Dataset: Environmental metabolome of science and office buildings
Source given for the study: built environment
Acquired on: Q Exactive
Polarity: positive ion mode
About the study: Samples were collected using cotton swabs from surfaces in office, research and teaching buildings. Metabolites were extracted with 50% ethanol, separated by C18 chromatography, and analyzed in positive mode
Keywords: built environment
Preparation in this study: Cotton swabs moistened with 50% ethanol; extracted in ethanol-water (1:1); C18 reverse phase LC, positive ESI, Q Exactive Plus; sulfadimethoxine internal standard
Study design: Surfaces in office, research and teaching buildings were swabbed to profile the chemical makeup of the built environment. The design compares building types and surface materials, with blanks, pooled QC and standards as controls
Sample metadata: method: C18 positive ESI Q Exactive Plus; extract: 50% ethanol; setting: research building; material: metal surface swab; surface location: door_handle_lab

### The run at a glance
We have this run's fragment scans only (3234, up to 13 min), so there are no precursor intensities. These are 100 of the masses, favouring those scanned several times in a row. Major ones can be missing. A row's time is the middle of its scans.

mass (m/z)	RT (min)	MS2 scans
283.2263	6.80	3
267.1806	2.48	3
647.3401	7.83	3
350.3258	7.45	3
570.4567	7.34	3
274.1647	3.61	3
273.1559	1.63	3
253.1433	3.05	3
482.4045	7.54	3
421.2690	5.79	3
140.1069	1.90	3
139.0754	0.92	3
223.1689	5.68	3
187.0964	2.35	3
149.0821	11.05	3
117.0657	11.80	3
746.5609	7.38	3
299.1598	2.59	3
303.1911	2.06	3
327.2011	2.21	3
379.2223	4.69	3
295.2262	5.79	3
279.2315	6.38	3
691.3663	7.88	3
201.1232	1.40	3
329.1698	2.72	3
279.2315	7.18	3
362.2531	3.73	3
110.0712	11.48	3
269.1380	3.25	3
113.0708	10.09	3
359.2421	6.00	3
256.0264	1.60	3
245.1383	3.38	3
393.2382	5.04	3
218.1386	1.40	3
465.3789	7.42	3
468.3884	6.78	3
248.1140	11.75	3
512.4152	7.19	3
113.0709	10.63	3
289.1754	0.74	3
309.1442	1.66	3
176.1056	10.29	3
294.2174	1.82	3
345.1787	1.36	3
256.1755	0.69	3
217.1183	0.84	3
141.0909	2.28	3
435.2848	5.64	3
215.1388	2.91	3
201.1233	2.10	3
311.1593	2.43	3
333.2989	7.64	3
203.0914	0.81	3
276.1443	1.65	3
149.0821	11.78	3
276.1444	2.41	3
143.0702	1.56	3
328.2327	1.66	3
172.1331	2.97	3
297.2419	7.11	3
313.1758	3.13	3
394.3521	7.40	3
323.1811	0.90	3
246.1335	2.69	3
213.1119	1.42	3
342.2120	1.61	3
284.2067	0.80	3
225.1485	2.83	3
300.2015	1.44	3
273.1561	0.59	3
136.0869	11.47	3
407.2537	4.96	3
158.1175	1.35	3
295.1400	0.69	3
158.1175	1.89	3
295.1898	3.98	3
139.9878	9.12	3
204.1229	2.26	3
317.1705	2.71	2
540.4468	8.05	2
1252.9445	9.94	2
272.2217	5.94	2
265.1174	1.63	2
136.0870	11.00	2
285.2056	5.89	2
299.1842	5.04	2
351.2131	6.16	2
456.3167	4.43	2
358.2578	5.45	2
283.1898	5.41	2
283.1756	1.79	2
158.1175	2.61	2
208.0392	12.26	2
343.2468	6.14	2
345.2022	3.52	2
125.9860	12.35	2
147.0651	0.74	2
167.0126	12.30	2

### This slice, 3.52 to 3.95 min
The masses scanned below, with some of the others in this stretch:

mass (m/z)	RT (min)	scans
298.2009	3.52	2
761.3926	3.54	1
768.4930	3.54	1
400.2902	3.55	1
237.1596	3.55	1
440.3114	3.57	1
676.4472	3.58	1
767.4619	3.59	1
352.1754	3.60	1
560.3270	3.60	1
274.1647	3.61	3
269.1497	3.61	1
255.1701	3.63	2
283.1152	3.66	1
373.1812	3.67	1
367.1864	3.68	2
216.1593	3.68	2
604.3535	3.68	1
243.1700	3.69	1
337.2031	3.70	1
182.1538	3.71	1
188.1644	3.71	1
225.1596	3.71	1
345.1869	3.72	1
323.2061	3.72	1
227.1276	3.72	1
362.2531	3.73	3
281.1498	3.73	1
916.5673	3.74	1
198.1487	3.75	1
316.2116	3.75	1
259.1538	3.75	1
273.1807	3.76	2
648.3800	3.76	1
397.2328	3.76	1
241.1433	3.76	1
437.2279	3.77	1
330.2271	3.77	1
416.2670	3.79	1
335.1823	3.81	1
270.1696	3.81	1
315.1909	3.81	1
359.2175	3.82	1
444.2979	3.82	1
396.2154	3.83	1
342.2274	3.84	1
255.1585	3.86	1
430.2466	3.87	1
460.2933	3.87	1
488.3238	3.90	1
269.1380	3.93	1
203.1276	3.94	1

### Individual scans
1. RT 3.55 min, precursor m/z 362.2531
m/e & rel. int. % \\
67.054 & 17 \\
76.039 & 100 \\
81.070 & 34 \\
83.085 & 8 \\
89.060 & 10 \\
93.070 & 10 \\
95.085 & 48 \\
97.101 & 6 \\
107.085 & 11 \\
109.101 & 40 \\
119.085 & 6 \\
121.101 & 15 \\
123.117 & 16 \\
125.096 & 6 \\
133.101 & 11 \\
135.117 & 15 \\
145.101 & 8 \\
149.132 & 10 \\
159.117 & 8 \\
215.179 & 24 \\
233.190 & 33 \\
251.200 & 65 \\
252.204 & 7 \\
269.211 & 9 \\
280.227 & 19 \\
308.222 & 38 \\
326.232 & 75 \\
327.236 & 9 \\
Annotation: Ion C18H36NO6+, likely [M+H]+ of C18H35NO6; structure open. Likely class: Carboxylic acids and derivatives.
Fragment ions: 326.232 C18H32NO4+; 308.222 C18H30NO3+; 280.227 C17H30NO2+; 269.211 C16H29O3+; 251.200 C16H27O2+; 233.190 C16H25O+; 215.179 C16H23+; 159.117 C12H15+; 149.132 C11H17+; 145.101 C11H13+; 135.117 C10H15+; 133.101 C10H13+; 125.096 C8H13O+; 123.117 C9H15+; 121.101 C9H13+; 119.085 C9H11+; 109.101 C8H13+; 107.085 C8H11+; 97.101 C7H13+; 95.085 C7H11+; 93.070 C7H9+; 89.060 C4H9O2+; 83.085 C6H11+; 81.070 C6H9+; 76.039 C2H6NO2+; 67.054 C5H7+
Candidates for C18H35NO6 [M+H]+, with the chance of each: 0.16 O=C(O)CNC(=O)CCCCCCCC(O)C(O)CCCCCCO (in silico); 0.84 something else

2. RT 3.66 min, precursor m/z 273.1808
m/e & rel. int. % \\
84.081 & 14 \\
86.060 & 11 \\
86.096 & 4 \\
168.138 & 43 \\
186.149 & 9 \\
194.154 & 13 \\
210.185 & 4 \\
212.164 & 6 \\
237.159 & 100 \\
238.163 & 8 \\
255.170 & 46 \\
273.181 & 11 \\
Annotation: Ion C13H25N2O4+, likely [M+H]+ of C13H24N2O4; structure open. This scan alone may not settle the call.
Fragment ions: 273.181 C13H25N2O4+ (precursor); 255.170 C13H23N2O3+; 237.159 C13H21N2O2+; 212.164 C12H22NO2+; 194.154 C12H20NO+; 186.149 C10H20NO2+; 168.138 C10H18NO+; 86.096 C5H12N+; 86.060 C4H8NO+; 84.081 C5H10N+

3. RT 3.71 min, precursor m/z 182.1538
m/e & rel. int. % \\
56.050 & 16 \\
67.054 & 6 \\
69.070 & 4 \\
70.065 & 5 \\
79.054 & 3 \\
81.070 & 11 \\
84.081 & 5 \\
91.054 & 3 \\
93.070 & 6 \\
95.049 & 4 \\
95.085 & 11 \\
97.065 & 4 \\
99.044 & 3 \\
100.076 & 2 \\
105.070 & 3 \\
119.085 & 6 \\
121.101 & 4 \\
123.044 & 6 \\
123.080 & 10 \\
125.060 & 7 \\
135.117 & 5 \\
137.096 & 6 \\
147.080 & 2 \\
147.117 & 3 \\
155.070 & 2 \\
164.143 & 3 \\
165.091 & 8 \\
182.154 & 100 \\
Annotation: Composition C11H20NO+; not identified further.
Fragment ions: 182.154 C11H20NO+ (precursor); 164.143 C11H18N+; 147.117 C11H15+; 137.096 C9H13O+; 135.117 C10H15+; 123.080 C8H11O+; 121.101 C9H13+; 119.085 C9H11+; 105.070 C8H9+; 100.076 C5H10NO+; 97.065 C6H9O+; 95.085 C7H11+; 95.049 C6H7O+; 93.070 C7H9+; 91.054 C7H7+; 84.081 C5H10N+; 81.070 C6H9+; 79.054 C6H7+; 70.065 C4H8N+; 69.070 C5H9+; 67.054 C5H7+; 56.050 C3H6N+

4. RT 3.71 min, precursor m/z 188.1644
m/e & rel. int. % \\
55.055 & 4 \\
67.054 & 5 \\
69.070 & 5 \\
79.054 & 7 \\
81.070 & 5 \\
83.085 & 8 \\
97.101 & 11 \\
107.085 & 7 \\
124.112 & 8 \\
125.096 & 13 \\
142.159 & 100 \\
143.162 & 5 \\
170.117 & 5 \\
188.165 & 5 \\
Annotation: Tentatively 2-Aminodecanoic acid, CCCCCCCCC(N)C(=O)O (C10H21NO2, [M+H]+). Likely class: Carboxylic acids and derivatives.
Fragment ions: 188.165 C10H22NO2+ (precursor); 142.159 C9H20N+; 125.096 C8H13O+; 124.112 C8H14N+; 107.085 C8H11+; 97.101 C7H13+; 83.085 C6H11+; 81.070 C6H9+; 79.054 C6H7+; 69.070 C5H9+; 67.054 C5H7+; 55.055 C4H7+
Candidates for C10H21NO2 [M+H]+, with the chance of each: 0.59 2-Aminodecanoic acid, CCCCCCCCC(N)C(=O)O; 0.03 2-amino-8-methylnonanoic acid, CC(C)CCCCCC(N)C(=O)O; 0.38 something else

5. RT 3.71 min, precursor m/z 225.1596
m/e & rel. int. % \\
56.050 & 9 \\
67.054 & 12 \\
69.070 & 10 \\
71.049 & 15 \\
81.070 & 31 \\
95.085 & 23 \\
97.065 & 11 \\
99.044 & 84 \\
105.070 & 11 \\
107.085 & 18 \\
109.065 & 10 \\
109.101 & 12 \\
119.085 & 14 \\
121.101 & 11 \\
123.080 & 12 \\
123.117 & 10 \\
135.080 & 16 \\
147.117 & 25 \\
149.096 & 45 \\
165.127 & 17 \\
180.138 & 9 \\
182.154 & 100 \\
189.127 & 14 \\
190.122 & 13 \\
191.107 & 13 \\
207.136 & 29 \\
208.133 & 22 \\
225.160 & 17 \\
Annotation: Best ion formula, uncertain: C12H21N2O2+.
Fragment ions: 225.160 C12H21N2O2+ (precursor); 208.133 C12H18NO2+; 190.122 C12H16NO+; 182.154 C11H20NO+; 180.138 C11H18NO+; 165.127 C11H17O+; 149.096 C10H13O+; 147.117 C11H15+; 135.080 C9H11O+; 123.117 C9H15+; 123.080 C8H11O+; 121.101 C9H13+; 119.085 C9H11+; 109.101 C8H13+; 109.065 C7H9O+; 107.085 C8H11+; 105.070 C8H9+; 99.044 C5H7O2+; 97.065 C6H9O+; 95.085 C7H11+; 81.070 C6H9+; 71.049 C4H7O+; 69.070 C5H9+; 67.054 C5H7+; 56.050 C3H6N+

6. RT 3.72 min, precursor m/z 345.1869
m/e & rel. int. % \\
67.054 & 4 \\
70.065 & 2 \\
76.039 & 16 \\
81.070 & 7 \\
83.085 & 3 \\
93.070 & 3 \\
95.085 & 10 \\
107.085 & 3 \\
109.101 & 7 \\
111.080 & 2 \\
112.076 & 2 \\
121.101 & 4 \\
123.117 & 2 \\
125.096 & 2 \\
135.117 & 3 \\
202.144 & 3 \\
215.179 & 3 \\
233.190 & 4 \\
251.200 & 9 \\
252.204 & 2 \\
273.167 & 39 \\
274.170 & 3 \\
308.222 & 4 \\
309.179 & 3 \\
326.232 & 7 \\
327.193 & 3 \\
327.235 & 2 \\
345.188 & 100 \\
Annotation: Ion C15H30NaO7+, likely [M+Na]+ of C15H30O7; structure open. This scan alone may not settle the call.
Fragment ions: 345.188 C15H30NaO7+ (precursor); 273.167 C12H26NaO5+; 135.117 C10H15+; 125.096 C8H13O+; 123.117 C9H15+; 121.101 C9H13+; 111.080 C7H11O+; 109.101 C8H13+; 107.085 C8H11+; 95.085 C7H11+; 93.070 C7H9+; 83.085 C6H11+; 81.070 C6H9+; 67.054 C5H7+
Candidates for C15H30O7 [M+Na]+, with the chance of each: 0.36 CCCCOCCOCCOCCOCCOCCC(=O)O; 0.04 CC(O)COC(C)COC(C)COC(C)COCCC(=O)O; 0.60 something else

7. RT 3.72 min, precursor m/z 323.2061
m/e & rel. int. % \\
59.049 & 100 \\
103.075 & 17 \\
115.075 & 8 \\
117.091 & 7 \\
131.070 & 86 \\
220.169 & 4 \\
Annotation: Comes out with scan 6, and together they fit one molecule, C15H30O7, as [M+Na]+ there and [M+H]+ here. So this ion is probably C15H31O7+.
Fragment ions: 131.070 C6H11O3+; 117.091 C6H13O2+; 115.075 C6H11O2+; 59.049 C3H7O+

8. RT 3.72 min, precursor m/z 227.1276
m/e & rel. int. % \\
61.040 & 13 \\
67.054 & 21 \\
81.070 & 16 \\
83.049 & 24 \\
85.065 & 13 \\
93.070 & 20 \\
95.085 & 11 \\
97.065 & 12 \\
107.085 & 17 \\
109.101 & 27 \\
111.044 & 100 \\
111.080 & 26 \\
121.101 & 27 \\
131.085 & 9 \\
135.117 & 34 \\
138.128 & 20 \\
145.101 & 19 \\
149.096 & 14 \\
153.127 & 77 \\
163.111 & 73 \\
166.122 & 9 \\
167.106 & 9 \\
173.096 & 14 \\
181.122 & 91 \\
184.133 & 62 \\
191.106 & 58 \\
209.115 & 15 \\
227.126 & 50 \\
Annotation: Composition C12H19O4+; not identified further. May be an in-source fragment.
Fragment ions: 227.126 C12H19O4+ (precursor); 191.106 C12H15O2+; 181.122 C11H17O2+; 173.096 C12H13O+; 167.106 C10H15O2+; 163.111 C11H15O+; 153.127 C10H17O+; 149.096 C10H13O+; 145.101 C11H13+; 135.117 C10H15+; 131.085 C10H11+; 121.101 C9H13+; 111.080 C7H11O+; 111.044 C6H7O2+; 109.101 C8H13+; 107.085 C8H11+; 97.065 C6H9O+; 95.085 C7H11+; 93.070 C7H9+; 85.065 C5H9O+; 83.049 C5H7O+; 81.070 C6H9+; 67.054 C5H7+

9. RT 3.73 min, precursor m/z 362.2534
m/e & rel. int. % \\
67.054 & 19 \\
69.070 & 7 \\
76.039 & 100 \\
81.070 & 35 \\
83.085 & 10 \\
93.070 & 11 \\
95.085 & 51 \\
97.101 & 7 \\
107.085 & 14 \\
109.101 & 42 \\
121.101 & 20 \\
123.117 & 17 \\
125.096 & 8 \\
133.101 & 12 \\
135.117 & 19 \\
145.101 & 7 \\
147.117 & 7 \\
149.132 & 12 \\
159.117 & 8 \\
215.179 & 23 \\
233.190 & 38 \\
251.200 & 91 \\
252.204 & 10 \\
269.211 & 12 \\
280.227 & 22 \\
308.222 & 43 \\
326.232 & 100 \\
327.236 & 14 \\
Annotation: Ion C18H36NO6+, likely [M+H]+ of C18H35NO6; structure open. Likely class: Carboxylic acids and derivatives.
Fragment ions: 326.232 C18H32NO4+; 308.222 C18H30NO3+; 280.227 C17H30NO2+; 269.211 C16H29O3+; 251.200 C16H27O2+; 233.190 C16H25O+; 215.179 C16H23+; 159.117 C12H15+; 149.132 C11H17+; 147.117 C11H15+; 145.101 C11H13+; 135.117 C10H15+; 133.101 C10H13+; 125.096 C8H13O+; 123.117 C9H15+; 121.101 C9H13+; 109.101 C8H13+; 107.085 C8H11+; 97.101 C7H13+; 95.085 C7H11+; 93.070 C7H9+; 83.085 C6H11+; 81.070 C6H9+; 76.039 C2H6NO2+; 69.070 C5H9+; 67.054 C5H7+
Candidates for C18H35NO6 [M+H]+, with the chance of each: 0.16 O=C(O)CNC(=O)CCCCCCCC(O)C(O)CCCCCCO (in silico); 0.84 something else

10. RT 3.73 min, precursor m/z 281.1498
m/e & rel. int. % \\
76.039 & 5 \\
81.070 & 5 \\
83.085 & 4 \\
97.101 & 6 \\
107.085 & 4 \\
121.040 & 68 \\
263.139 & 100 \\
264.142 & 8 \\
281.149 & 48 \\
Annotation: Losses from the precursor: H2O to 263.139. Ranked ion formulas (unconfirmed): C14H21N2O4+, score 0.68. Top candidate: [M+H]+ of C14H20N2O4. Under C14H21N2O4+: assigned product ions: 263.139 C14H19N2O3+, 121.040 C6H5N2O+, 107.085 C8H11+, 97.101 C7H13+, 83.085 C6H11+, 81.070 C6H9+, 76.039 C2H6NO2+. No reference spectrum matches.

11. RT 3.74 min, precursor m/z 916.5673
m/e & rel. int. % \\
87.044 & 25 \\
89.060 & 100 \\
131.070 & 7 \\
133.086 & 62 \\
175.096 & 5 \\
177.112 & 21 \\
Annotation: Likely OCCOCCOCCOCCOCCOCCOCCOCCOCCOCCOCCOCCOCCOCCOCCOCCOCCOCCOCCOCCO (C40H82O21, [M+NH4]+).
Fragment ions: 177.112 C8H17O4+ (piece *CCOCCOCCOCCO); 175.096 C8H15O4+; 133.086 C6H13O3+ (piece *CCOCCOCCO); 131.070 C6H11O3+; 89.060 C4H9O2+ (piece *CCOCCO); 87.044 C4H7O2+
Candidates for C40H82O21 [M+NH4]+, with the chance of each: 0.77 OCCOCCOCCOCCOCCOCCOCCOCCOCCOCCOCCOCCOCCOCCOCCOCCOCCOCCOCCOCCO; 0.23 something else

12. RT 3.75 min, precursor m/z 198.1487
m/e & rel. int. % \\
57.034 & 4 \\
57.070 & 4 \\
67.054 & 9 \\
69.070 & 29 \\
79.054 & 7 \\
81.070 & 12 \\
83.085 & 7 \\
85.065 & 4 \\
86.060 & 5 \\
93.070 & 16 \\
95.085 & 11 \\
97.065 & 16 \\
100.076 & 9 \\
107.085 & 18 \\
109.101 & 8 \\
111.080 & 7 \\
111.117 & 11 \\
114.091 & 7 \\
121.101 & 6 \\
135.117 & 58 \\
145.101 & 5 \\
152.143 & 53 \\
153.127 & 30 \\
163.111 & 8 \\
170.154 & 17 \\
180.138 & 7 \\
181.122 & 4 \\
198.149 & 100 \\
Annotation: Composition C11H20NO2+; not identified further.
Fragment ions: 198.149 C11H20NO2+ (precursor); 181.122 C11H17O2+; 180.138 C11H18NO+; 170.154 C10H20NO+; 163.111 C11H15O+; 153.127 C10H17O+; 152.143 C10H18N+; 145.101 C11H13+; 135.117 C10H15+; 121.101 C9H13+; 114.091 C6H12NO+; 111.117 C8H15+; 111.080 C7H11O+; 109.101 C8H13+; 107.085 C8H11+; 100.076 C5H10NO+; 97.065 C6H9O+; 95.085 C7H11+; 93.070 C7H9+; 86.060 C4H8NO+; 85.065 C5H9O+; 83.085 C6H11+; 81.070 C6H9+; 79.054 C6H7+; 69.070 C5H9+; 67.054 C5H7+; 57.070 C4H9+; 57.034 C3H5O+

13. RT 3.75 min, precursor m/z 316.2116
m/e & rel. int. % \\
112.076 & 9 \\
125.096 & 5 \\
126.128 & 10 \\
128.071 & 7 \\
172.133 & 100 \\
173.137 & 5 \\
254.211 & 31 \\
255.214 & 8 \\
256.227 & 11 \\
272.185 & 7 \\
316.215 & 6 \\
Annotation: Best ion formula, uncertain: C16H30NO5+. This ion alone may not settle the call.
Fragment ions: 316.215 C16H30NO5+ (precursor); 272.185 C14H26NO4+; 254.211 C15H28NO2+; 172.133 C9H18NO2+; 128.071 C6H10NO2+; 126.128 C8H16N+; 125.096 C8H13O+; 112.076 C6H10NO+

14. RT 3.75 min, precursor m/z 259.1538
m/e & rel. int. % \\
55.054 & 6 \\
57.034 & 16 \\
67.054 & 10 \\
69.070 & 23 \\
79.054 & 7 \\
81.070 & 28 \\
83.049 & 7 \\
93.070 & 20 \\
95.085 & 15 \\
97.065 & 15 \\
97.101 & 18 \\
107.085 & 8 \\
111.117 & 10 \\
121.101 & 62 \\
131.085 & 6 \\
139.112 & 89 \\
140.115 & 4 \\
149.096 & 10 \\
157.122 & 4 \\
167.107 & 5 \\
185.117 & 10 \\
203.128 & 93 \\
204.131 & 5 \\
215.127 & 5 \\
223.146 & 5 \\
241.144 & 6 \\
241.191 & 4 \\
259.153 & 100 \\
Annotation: Best ion formula, uncertain: C13H23O5+.
Fragment ions: 259.153 C13H23O5+ (precursor); 241.144 C13H21O4+; 215.127 C11H19O4+; 203.128 C10H19O4+; 185.117 C10H17O3+; 167.107 C10H15O2+; 157.122 C9H17O2+; 149.096 C10H13O+; 139.112 C9H15O+; 131.085 C10H11+; 121.101 C9H13+; 111.117 C8H15+; 107.085 C8H11+; 97.101 C7H13+; 97.065 C6H9O+; 95.085 C7H11+; 93.070 C7H9+; 83.049 C5H7O+; 81.070 C6H9+; 79.054 C6H7+; 69.070 C5H9+; 67.054 C5H7+; 57.034 C3H5O+; 55.054 C4H7+
Candidates for C13H22O5 [M+H]+, with the chance of each: 0.25 10-(oxiran-2-ylmethoxy)-10-oxodecanoic acid, O=C(O)CCCCCCCCC(=O)OCC1CO1; 0.75 something else

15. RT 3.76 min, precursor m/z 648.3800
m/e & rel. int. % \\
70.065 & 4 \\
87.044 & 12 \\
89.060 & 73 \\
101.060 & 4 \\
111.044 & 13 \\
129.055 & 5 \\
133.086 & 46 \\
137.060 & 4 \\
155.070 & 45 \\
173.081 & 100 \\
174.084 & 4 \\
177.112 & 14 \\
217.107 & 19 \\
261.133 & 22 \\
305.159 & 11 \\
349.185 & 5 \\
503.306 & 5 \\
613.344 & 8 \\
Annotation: Ion C28H58NO15+, likely [M+NH4]+ of C28H54O15; structure open.
Fragment ions: 613.344 C28H53O14+; 503.306 C22H47O12+; 349.185 C16H29O8+; 305.159 C14H25O7+; 261.133 C12H21O6+; 217.107 C10H17O5+; 177.112 C8H17O4+; 173.081 C8H13O4+; 155.070 C8H11O3+; 137.060 C8H9O2+; 133.086 C6H13O3+; 129.055 C6H9O3+; 111.044 C6H7O2+; 101.060 C5H9O2+; 89.060 C4H9O2+; 87.044 C4H7O2+
Candidates for C28H54O15 [M+NH4]+, with the chance of each: 0.43 O=C(O)CCCCC(=O)OCCOCCOCCOCCOCCOCCOCCOCCOCCOCCOCCO; 0.57 something else

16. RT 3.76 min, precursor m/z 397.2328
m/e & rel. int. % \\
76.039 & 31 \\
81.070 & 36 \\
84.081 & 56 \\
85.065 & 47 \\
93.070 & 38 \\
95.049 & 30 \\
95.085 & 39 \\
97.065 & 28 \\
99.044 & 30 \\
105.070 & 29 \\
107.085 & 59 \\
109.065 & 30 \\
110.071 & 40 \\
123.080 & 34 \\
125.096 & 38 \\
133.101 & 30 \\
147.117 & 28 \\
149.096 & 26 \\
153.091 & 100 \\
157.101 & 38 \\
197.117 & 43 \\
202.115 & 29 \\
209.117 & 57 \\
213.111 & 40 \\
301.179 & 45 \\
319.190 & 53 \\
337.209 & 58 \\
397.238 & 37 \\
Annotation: Best ion formula, uncertain: C20H33N2O6+.
Fragment ions: 397.238 C20H33N2O6+ (precursor); 319.190 C19H27O4+; 301.179 C19H25O3+; 213.111 C11H17O4+; 209.117 C12H17O3+; 197.117 C11H17O3+; 157.101 C12H13+; 153.091 C9H13O2+; 149.096 C10H13O+; 147.117 C11H15+; 133.101 C10H13+; 125.096 C8H13O+; 123.080 C8H11O+; 109.065 C7H9O+; 107.085 C8H11+; 105.070 C8H9+; 99.044 C5H7O2+; 97.065 C6H9O+; 95.085 C7H11+; 95.049 C6H7O+; 93.070 C7H9+; 85.065 C5H9O+; 84.081 C5H10N+; 81.070 C6H9+; 76.039 C2H6NO2+

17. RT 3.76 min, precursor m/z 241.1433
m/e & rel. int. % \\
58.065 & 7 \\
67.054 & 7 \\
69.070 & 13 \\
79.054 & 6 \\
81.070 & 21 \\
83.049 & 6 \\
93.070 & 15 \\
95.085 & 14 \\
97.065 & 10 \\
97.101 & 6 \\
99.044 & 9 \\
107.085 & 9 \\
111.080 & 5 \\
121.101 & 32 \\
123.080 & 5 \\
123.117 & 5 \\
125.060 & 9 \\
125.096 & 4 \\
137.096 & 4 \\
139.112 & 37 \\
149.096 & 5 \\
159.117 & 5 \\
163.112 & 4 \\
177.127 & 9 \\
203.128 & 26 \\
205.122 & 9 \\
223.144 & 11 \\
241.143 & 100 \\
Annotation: Composition C13H21O4+; not identified further.
Fragment ions: 241.143 C13H21O4+ (precursor); 205.122 C13H17O2+; 203.128 C10H19O4+; 177.127 C12H17O+; 163.112 C11H15O+; 159.117 C12H15+; 149.096 C10H13O+; 139.112 C9H15O+; 137.096 C9H13O+; 125.096 C8H13O+; 125.060 C7H9O2+; 123.117 C9H15+; 123.080 C8H11O+; 121.101 C9H13+; 111.080 C7H11O+; 107.085 C8H11+; 99.044 C5H7O2+; 97.101 C7H13+; 97.065 C6H9O+; 95.085 C7H11+; 93.070 C7H9+; 83.049 C5H7O+; 81.070 C6H9+; 79.054 C6H7+; 69.070 C5H9+; 67.054 C5H7+

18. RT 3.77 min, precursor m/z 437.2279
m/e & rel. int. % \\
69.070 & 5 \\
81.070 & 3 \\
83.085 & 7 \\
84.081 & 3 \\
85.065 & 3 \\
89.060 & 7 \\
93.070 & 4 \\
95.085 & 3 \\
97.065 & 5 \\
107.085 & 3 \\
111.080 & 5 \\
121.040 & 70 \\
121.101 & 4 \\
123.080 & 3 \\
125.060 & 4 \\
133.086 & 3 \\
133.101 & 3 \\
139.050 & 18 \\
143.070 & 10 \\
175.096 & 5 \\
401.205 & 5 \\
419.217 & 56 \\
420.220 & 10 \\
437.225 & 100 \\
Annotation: Ion C22H33N2O7+; neutral C22H32N2O7, RDBE 8; structure open.
Fragment ions: 437.225 C22H33N2O7+ (precursor); 419.217 C22H31N2O6+; 175.096 C8H15O4+; 143.070 C7H11O3+; 139.050 C6H7N2O2+; 133.101 C10H13+; 133.086 C6H13O3+; 125.060 C7H9O2+; 123.080 C8H11O+; 121.101 C9H13+; 121.040 C6H5N2O+; 111.080 C7H11O+; 107.085 C8H11+; 97.065 C6H9O+; 95.085 C7H11+; 93.070 C7H9+; 89.060 C4H9O2+; 85.065 C5H9O+; 84.081 C5H10N+; 83.085 C6H11+; 81.070 C6H9+; 69.070 C5H9+

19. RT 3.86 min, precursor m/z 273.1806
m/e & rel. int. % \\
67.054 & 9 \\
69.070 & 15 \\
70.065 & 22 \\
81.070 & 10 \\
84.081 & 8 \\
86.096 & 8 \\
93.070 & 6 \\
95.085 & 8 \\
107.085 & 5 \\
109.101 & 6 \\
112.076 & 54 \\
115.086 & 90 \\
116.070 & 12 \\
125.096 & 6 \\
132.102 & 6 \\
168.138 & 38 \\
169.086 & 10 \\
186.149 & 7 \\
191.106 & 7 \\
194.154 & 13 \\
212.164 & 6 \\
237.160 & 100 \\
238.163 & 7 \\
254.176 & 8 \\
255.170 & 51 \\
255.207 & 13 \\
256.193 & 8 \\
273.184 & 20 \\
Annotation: Ion C13H25N2O4+, likely [M+H]+ of C13H24N2O4; structure open. Likely class: Carboxylic acids and derivatives.
Fragment ions: 255.170 C13H23N2O3+; 237.160 C13H21N2O2+; 212.164 C12H22NO2+; 194.154 C12H20NO+; 191.106 C12H15O2+; 186.149 C10H20NO2+; 169.086 C9H13O3+; 168.138 C10H18NO+; 132.102 C6H14NO2+; 125.096 C8H13O+; 116.070 C5H10NO2+; 115.086 C5H11N2O+; 112.076 C6H10NO+; 109.101 C8H13+; 107.085 C8H11+; 95.085 C7H11+; 93.070 C7H9+; 86.096 C5H12N+; 84.081 C5H10N+; 81.070 C6H9+; 70.065 C4H8N+; 69.070 C5H9+; 67.054 C5H7+

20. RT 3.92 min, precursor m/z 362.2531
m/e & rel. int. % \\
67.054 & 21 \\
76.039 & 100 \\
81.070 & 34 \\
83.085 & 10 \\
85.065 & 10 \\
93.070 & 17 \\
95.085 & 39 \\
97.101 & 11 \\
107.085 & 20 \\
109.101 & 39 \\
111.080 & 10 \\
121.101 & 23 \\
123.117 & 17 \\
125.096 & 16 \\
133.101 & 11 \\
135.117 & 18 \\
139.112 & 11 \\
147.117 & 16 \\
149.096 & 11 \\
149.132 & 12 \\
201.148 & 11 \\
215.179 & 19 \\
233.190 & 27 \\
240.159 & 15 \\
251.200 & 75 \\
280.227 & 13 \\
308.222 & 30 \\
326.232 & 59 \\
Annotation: Ion C18H36NO6+, likely [M+H]+ of C18H35NO6; structure open. Likely class: Carboxylic acids and derivatives.
Fragment ions: 326.232 C18H32NO4+; 308.222 C18H30NO3+; 280.227 C17H30NO2+; 251.200 C16H27O2+; 233.190 C16H25O+; 215.179 C16H23+; 201.148 C11H21O3+; 149.132 C11H17+; 149.096 C10H13O+; 147.117 C11H15+; 139.112 C9H15O+; 135.117 C10H15+; 133.101 C10H13+; 125.096 C8H13O+; 123.117 C9H15+; 121.101 C9H13+; 111.080 C7H11O+; 109.101 C8H13+; 107.085 C8H11+; 97.101 C7H13+; 95.085 C7H11+; 93.070 C7H9+; 85.065 C5H9O+; 83.085 C6H11+; 81.070 C6H9+; 76.039 C2H6NO2+; 67.054 C5H7+
Candidates for C18H35NO6 [M+H]+, with the chance of each: 0.16 O=C(O)CNC(=O)CCCCCCCC(O)C(O)CCCCCCO (in silico); 0.84 something else

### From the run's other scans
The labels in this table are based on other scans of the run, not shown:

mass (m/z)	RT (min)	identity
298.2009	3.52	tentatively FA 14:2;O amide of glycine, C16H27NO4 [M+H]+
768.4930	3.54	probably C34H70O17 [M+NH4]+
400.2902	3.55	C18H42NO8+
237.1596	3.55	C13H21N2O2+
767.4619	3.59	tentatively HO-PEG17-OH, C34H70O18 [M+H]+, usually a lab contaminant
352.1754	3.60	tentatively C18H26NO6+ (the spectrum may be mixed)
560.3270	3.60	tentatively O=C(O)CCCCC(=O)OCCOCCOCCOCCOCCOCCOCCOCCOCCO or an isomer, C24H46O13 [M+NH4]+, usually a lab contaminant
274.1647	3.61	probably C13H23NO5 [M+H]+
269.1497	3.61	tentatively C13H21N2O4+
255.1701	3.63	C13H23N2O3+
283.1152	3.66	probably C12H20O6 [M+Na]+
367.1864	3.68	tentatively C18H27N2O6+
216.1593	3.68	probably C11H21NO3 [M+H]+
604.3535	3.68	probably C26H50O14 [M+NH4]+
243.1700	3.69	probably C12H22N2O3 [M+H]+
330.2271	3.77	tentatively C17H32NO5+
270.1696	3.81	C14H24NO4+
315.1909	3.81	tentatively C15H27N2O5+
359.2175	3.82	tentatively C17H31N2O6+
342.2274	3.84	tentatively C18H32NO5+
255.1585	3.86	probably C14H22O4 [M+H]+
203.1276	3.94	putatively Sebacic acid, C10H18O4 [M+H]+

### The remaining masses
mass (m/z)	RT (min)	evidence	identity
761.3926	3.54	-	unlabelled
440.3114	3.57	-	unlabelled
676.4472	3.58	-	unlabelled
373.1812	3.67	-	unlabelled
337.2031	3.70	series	likely a PEG-type polymer or detergent, one of a series 44.026 Da apart in neutral mass
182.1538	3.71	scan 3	C11H20NO+
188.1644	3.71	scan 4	tentatively 2-Aminodecanoic acid, C10H21NO2 [M+H]+
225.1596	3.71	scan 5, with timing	probably [M+H-H2O]+ of the molecule that gives 243.1700 (C12H22N2O3)
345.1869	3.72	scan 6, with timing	probably [M+Na]+ of the molecule that gives 323.2061 (C15H30O7)
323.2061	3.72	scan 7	probably C15H30O7 [M+H]+
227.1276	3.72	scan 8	C12H19O4+
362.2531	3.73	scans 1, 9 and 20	probably C18H35NO6 [M+H]+
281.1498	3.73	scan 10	unlabelled
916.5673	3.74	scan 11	likely OCCOCCOCCOCCOCCOCCOCCOCCOCCOCCOCCOCCOCCOCCOCCOCCOCCOCCOCCOCCO, C40H82O21 [M+NH4]+, usually a lab contaminant
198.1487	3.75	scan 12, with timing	probably [M+H-H2O]+ of the molecule that gives 216.1593 (C11H21NO3)
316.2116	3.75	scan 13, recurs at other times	tentatively C16H30NO5+ (perhaps background, or a peak's tail)
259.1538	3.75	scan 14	tentatively C13H23O5+
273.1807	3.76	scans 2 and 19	probably C13H24N2O4 [M+H]+
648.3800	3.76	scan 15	probably C28H54O15 [M+NH4]+
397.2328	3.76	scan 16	tentatively C20H33N2O6+
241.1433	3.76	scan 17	C13H21O4+
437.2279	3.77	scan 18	C22H33N2O7+
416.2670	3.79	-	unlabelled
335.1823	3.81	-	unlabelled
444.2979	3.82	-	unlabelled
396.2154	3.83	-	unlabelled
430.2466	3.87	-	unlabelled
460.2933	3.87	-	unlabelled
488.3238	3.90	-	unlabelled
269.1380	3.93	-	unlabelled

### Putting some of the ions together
- At 3.68 min, 2 masses probably come from one molecule, C11H21NO3: 216.1593 [M+H]+ and 198.1487 [M+H-H2O]+.
- At 3.69 min, 2 masses probably come from one molecule, C12H22N2O3: 243.1700 [M+H]+ and 225.1596 [M+H-H2O]+.
- At 3.72 min, 2 masses probably come from one molecule, C15H30O7: 323.2061 [M+H]+ and 345.1869 [M+Na]+.